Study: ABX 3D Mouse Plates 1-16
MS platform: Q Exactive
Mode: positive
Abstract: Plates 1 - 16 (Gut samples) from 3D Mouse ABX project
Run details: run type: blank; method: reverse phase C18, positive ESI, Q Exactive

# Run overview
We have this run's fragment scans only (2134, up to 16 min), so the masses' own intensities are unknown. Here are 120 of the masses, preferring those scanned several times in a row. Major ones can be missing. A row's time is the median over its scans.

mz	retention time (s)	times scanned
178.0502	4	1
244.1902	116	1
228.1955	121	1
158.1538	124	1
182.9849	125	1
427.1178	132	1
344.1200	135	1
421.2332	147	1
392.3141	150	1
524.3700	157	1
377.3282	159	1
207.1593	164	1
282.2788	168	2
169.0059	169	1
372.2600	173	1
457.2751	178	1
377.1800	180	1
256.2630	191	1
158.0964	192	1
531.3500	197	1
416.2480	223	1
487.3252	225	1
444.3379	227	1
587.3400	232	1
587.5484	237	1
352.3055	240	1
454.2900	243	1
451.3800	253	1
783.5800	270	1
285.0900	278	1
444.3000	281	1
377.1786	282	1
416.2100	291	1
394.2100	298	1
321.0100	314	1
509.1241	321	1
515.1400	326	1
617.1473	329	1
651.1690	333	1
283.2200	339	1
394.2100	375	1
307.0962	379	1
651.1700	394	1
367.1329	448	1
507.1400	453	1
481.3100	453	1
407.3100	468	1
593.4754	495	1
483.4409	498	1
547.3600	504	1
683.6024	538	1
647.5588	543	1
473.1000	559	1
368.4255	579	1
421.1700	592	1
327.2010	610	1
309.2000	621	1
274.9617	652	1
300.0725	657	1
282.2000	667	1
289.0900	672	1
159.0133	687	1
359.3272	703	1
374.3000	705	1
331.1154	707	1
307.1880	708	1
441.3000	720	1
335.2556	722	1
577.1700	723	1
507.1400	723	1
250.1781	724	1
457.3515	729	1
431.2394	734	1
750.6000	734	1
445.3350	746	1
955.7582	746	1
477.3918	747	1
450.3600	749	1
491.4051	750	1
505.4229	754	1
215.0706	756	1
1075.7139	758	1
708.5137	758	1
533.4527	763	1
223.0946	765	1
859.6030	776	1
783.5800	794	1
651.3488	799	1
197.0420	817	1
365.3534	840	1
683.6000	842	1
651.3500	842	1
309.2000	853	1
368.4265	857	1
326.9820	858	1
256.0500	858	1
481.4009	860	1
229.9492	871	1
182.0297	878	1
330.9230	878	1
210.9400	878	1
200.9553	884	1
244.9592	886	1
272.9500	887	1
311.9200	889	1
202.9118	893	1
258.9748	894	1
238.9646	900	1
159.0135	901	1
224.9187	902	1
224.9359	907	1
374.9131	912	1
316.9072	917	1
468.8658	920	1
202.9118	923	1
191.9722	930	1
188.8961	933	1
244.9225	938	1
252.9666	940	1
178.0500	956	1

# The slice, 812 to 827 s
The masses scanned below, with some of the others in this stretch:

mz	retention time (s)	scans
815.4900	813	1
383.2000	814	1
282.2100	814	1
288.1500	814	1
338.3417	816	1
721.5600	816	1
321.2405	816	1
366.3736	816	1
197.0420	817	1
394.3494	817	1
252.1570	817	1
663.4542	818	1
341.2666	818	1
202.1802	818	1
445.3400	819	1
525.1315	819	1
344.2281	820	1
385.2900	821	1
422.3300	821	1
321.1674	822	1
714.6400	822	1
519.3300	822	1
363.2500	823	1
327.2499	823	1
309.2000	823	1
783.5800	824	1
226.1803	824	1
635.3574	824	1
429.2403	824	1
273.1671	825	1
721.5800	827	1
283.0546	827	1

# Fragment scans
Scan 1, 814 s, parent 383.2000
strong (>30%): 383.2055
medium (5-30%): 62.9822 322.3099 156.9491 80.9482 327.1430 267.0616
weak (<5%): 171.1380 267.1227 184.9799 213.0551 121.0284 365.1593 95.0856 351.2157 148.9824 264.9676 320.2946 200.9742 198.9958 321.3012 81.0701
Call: Small ions: 95.0856 C7H11+, 81.0701 C6H9+. No confident formula. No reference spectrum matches.

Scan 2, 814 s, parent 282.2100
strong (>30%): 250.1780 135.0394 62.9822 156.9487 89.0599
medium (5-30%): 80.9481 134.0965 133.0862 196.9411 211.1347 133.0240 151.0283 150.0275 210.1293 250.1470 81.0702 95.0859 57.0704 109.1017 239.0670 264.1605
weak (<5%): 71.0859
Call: Small ions: 81.0702 C6H9+, 57.0704 C4H9+. No confident formula. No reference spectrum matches.

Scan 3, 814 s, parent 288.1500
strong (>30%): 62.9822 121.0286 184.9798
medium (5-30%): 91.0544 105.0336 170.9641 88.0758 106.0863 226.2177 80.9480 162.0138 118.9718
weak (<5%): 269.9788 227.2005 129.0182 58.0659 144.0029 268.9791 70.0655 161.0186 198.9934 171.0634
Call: Small ions: 91.0544 C7H7+, 88.0758 C4H10NO+. Commonly read as 91.0544 (benzyl or tropylium), though other structures fit. No confident formula. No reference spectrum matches.

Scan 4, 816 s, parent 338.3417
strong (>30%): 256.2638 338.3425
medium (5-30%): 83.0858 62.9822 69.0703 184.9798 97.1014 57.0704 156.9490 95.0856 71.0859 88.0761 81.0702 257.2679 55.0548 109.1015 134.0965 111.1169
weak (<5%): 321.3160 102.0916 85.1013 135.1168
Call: Likely formula C22H43NO ([M+H]+, ion C22H44NO+). Confidence 0.92.
Peak formulas, by exact mass:
  55.0548: C4H7+
  57.0704: C4H9+
  69.0703: C5H9+
  71.0859: C5H11+
  81.0702: C6H9+
  83.0858: C6H11+
  85.1013: C6H13+
  88.0761: C4H10NO+
  95.0856: C7H11+
  97.1014: C7H13+
  102.0916: C5H12NO+
  109.1015: C8H13+
  111.1169: C8H15+
  135.1168: C10H15+
  256.2638: C16H34NO+ loss of C6H10
  321.3160: C22H41O+ loss of NH3
  338.3425: C22H44NO+ (precursor)
Candidates for C22H43NO [M+H]+, with the chance of each:
  N-cyclohexylhexadecanamide, CCCCCCCCCCCCCCCC(=O)NC1CCCCC1 0.42
  other 0.58

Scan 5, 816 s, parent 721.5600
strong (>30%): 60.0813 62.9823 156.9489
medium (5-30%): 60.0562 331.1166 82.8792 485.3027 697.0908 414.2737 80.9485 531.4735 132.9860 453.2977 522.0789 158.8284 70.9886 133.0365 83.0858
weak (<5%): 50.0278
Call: Small ions: 83.0858 C6H11+, 60.0813 C3H10N+. No confident formula. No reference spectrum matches.

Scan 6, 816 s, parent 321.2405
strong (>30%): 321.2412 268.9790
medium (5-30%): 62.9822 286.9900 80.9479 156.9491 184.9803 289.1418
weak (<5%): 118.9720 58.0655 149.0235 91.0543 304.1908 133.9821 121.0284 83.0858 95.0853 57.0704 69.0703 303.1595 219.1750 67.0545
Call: Small ions: 95.0853 C7H11+, 91.0543 C7H7+, 83.0858 C6H11+, 69.0703 C5H9+, 67.0545 C5H7+, 58.0655 C3H8N+, 57.0704 C4H9+. No confident formula. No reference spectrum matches.

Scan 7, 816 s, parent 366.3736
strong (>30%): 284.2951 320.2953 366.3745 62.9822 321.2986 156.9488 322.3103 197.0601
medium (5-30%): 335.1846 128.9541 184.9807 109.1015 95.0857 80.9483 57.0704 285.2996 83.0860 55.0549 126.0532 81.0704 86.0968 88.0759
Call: Likely formula C24H47NO ([M+H]+, ion C24H48NO+).

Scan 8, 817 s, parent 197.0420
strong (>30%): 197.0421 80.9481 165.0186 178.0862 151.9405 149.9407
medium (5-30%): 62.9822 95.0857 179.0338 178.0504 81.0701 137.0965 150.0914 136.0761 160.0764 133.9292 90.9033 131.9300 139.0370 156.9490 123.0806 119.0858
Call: No confident formula. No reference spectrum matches.

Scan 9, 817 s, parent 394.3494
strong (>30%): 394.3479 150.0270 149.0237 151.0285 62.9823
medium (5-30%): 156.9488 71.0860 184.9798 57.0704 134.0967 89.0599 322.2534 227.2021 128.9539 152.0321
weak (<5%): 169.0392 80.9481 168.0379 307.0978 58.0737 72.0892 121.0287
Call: Small ions: 134.0967 C9H12N+, 89.0599 C4H9O2+, 71.0860 C5H11+, 57.0704 C4H9+. No confident formula. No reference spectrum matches.

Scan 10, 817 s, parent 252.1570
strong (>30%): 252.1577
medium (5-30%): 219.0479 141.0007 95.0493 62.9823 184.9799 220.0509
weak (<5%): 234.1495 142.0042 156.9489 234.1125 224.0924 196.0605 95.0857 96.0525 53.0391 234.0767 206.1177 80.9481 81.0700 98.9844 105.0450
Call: Small ions: 95.0857 C7H11+, 81.0700 C6H9+, 53.0391 C4H5+. No confident formula. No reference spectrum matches.

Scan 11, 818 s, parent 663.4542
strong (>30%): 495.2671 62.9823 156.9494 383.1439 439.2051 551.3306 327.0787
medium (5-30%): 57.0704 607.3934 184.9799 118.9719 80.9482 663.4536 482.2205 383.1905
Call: Losses from the precursor: C4H8 to 607.3934. Small ions: 57.0704 C4H9+. No confident formula. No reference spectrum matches.

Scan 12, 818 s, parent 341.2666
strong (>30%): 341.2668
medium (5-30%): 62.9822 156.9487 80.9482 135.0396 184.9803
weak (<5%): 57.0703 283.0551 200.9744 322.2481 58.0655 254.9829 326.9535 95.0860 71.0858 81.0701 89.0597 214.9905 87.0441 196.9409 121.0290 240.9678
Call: Small ions: 95.0860 C7H11+, 89.0597 C4H9O2+, 87.0441 C4H7O2+, 81.0701 C6H9+, 71.0858 C5H11+, 58.0655 C3H8N+, 57.0703 C4H9+. No confident formula. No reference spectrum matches.

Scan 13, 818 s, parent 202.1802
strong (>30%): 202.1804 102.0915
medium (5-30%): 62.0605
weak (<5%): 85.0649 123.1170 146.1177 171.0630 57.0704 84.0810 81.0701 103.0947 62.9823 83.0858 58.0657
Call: Putatively 4-Hydroxy-1-(2-hydroxyethyl)-2,2,6,6-tetramethylpiperidine (C11H23NO2, [M+H]+): CC1(C)CC(O)CC(C)(C)N1CCO.
Peak formulas, by exact mass:
  62.0605: C2H8NO+
  81.0701: C6H9+
  83.0858: C6H11+
  84.0810: C5H10N+ tetrahydropyridinium (piperidine type)
  85.0649: C5H9O+
  102.0915: C5H12NO+
  123.1170: C9H15+
  146.1177: C7H16NO2+ loss of C4H8
  202.1804: C11H24NO2+ (precursor)

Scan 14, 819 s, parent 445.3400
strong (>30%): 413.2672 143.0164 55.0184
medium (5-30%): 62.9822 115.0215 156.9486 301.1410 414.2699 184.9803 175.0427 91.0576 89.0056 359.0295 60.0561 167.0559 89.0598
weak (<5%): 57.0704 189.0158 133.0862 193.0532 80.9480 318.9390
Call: Small ions: 89.0598 C4H9O2+, 55.0184 C3H3O+. No confident formula. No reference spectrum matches.

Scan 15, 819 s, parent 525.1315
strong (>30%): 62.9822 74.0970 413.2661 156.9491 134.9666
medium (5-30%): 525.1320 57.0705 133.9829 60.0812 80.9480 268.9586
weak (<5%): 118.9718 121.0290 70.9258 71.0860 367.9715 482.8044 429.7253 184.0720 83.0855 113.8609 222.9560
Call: Small ions: 74.0970 C4H12N+, 60.0812 C3H10N+, 57.0705 C4H9+. No confident formula. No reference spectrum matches.

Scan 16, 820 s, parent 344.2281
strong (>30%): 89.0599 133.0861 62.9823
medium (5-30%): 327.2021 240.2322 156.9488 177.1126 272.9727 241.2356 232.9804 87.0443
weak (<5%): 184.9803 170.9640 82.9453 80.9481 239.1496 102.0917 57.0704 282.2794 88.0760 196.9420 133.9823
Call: [M+NH4]+ of C14H30O8: heptaethylene glycol, OCCOCCOCCOCCOCCOCCOCCO. Confidence 0.90. Class: Organooxygen compounds.
Peak formulas, by exact mass:
  87.0443: C4H7O2+
  89.0599: C4H9O2+ (piece *CCOCCO)
  133.0861: C6H13O3+ (piece *CCOCCOCCO)
  177.1126: C8H17O4+ (piece *CCOCCOCCOCCO)
  327.2021: C14H31O8+ loss of NH3
Candidates for C14H30O8 [M+NH4]+, with the chance of each:
  heptaethylene glycol, OCCOCCOCCOCCOCCOCCOCCO 0.90
  other 0.10

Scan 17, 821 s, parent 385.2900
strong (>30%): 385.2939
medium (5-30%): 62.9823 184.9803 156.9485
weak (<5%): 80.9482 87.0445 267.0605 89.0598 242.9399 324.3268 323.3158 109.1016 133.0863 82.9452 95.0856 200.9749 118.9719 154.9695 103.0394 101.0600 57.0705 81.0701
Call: Small ions: 109.1016 C8H13+, 103.0394 C4H7O3+, 95.0856 C7H11+, 89.0598 C4H9O2+, 87.0445 C4H7O2+, 81.0701 C6H9+, 57.0705 C4H9+. No confident formula. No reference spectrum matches.

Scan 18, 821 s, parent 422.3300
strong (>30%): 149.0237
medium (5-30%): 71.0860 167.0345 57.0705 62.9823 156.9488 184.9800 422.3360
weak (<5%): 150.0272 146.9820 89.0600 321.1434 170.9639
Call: Likely formula C25H40O4 ([M+NH4]+, ion C25H44NO4+). Confidence 0.93. Class: Benzene and substituted derivatives.
Peak formulas, by exact mass:
  57.0705: C4H9+
  71.0860: C5H11+
  149.0237: C8H5O3+
  167.0345: C8H7O4+

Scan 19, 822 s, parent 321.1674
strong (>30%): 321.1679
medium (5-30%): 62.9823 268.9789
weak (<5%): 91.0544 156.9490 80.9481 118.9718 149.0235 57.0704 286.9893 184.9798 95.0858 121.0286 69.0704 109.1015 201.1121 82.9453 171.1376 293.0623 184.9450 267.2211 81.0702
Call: Best ion formula, uncertain: C16H26NaO5+. This spectrum alone may not be enough to confirm it.

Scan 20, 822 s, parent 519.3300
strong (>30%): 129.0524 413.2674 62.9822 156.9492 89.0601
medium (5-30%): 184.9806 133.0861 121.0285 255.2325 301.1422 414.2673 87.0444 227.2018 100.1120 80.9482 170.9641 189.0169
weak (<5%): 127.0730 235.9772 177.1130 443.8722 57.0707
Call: Best ion formula, uncertain: C28H48NaO7+. Confidence 0.53.
Peak formulas, by exact mass:
  87.0444: C4H7O2+
  127.0730: C5H12NaO2+
  129.0524: C4H10NaO3+
  189.0169: C8H6NaO4+
  227.2018: C14H27O2+
  255.2325: C16H31O2+
  301.1422: C16H22NaO4+

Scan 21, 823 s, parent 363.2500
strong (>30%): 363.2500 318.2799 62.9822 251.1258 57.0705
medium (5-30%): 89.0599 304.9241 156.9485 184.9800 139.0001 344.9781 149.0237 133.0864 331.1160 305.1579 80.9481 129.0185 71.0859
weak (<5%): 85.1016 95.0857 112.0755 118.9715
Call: Small ions: 95.0857 C7H11+, 89.0599 C4H9O2+, 85.1016 C6H13+, 71.0859 C5H11+, 57.0705 C4H9+. Commonly read as 89.0599 (polyethylene glycol unit), though other structures fit. No confident formula. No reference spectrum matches.

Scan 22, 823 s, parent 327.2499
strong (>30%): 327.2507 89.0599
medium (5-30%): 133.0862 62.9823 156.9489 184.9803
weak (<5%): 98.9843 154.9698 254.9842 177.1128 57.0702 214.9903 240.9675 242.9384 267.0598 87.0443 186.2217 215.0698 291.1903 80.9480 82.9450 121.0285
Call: Small ions: 89.0599 C4H9O2+, 57.0702 C4H9+. Commonly read as 89.0599 (polyethylene glycol unit), though other structures fit. No confident formula. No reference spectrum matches.

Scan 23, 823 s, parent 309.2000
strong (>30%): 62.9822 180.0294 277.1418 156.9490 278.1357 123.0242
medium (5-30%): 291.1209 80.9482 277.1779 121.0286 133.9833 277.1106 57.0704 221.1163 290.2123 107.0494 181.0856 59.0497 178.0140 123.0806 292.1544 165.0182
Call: Small ions: 59.0497 C3H7O+, 57.0704 C4H9+. No confident formula. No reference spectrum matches.

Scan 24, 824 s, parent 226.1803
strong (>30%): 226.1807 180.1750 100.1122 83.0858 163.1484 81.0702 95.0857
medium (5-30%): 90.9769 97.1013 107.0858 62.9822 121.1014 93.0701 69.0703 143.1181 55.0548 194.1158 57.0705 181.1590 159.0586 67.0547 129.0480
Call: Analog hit: FA 13:1;O2 | [M+H-H2O]+ | delta -0.9840 | +HN -O. (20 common, 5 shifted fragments) Ion formula C13H24NO2+. The formula is firmer than the structure.
Peak formulas, by exact mass:
  55.0548: C4H7+
  57.0705: C4H9+
  67.0547: C5H7+
  69.0703: C5H9+
  81.0702: C6H9+
  83.0858: C6H11+
  93.0701: C7H9+
  95.0857: C7H11+
  97.1013: C7H13+
  107.0858: C8H11+
  121.1014: C9H13+
  163.1484: C12H19+ loss of CH5NO2
  180.1750: C12H22N+ loss of CH2O2
  181.1590: C12H21O+ loss of CH3NO
  226.1807: C13H24NO2+ (precursor)

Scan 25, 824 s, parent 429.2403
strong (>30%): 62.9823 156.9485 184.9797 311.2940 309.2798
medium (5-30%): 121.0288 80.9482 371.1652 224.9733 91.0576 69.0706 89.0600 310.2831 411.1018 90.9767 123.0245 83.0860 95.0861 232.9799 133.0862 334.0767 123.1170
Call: Small ions: 123.1170 C9H15+, 95.0861 C7H11+, 89.0600 C4H9O2+, 83.0860 C6H11+, 69.0706 C5H9+. No confident formula. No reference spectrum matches.

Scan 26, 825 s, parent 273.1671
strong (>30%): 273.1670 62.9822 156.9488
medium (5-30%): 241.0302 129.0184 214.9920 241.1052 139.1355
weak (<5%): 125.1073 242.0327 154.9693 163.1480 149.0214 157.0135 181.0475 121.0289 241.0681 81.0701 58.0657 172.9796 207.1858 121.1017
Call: Small ions: 163.1480 C12H19+, 125.1073 C7H13N2+. No confident formula. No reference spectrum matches.

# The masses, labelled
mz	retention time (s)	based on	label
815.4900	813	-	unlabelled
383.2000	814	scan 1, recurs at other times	unlabelled (perhaps background, or a peak's tail)
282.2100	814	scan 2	unlabelled
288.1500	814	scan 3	unlabelled
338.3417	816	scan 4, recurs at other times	probably C22H43NO [M+H]+ (perhaps background, or a peak's tail)
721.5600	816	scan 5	unlabelled
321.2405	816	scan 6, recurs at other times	unlabelled (perhaps background, or a peak's tail)
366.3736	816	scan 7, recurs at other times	probably C24H47NO [M+H]+ (perhaps background, or a peak's tail)
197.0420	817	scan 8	unlabelled
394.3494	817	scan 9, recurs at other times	unlabelled (perhaps background, or a peak's tail)
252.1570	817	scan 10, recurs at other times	unlabelled (perhaps background, or a peak's tail)
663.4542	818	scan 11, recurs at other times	unlabelled (perhaps background, or a peak's tail)
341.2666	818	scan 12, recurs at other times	unlabelled (perhaps background, or a peak's tail)
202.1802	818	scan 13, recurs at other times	putatively 4-Hydroxy-1-(2-hydroxyethyl)-2,2,6,6-tetramethylpiperidine, C11H23NO2 [M+H]+, usually a lab contaminant (perhaps background, or a peak's tail)
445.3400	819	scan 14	unlabelled
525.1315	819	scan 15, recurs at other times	unlabelled (perhaps background, or a peak's tail)
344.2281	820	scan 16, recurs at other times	heptaethylene glycol, C14H30O8 [M+NH4]+, usually a lab contaminant (perhaps background, or a peak's tail)
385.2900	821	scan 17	unlabelled
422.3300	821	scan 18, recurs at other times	probably C25H40O4 [M+NH4]+ (perhaps background, or a peak's tail)
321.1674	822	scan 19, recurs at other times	tentatively C16H26NaO5+ (perhaps background, or a peak's tail)
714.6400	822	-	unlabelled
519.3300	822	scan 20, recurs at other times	tentatively C28H48NaO7+ (perhaps background, or a peak's tail)
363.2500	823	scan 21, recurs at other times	unlabelled (perhaps background, or a peak's tail)
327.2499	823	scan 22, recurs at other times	unlabelled (perhaps background, or a peak's tail)
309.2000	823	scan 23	unlabelled
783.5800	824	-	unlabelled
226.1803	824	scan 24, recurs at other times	C13H24NO2+ (perhaps background, or a peak's tail)
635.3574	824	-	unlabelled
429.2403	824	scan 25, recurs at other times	unlabelled (perhaps background, or a peak's tail)
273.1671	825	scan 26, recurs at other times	unlabelled (perhaps background, or a peak's tail)
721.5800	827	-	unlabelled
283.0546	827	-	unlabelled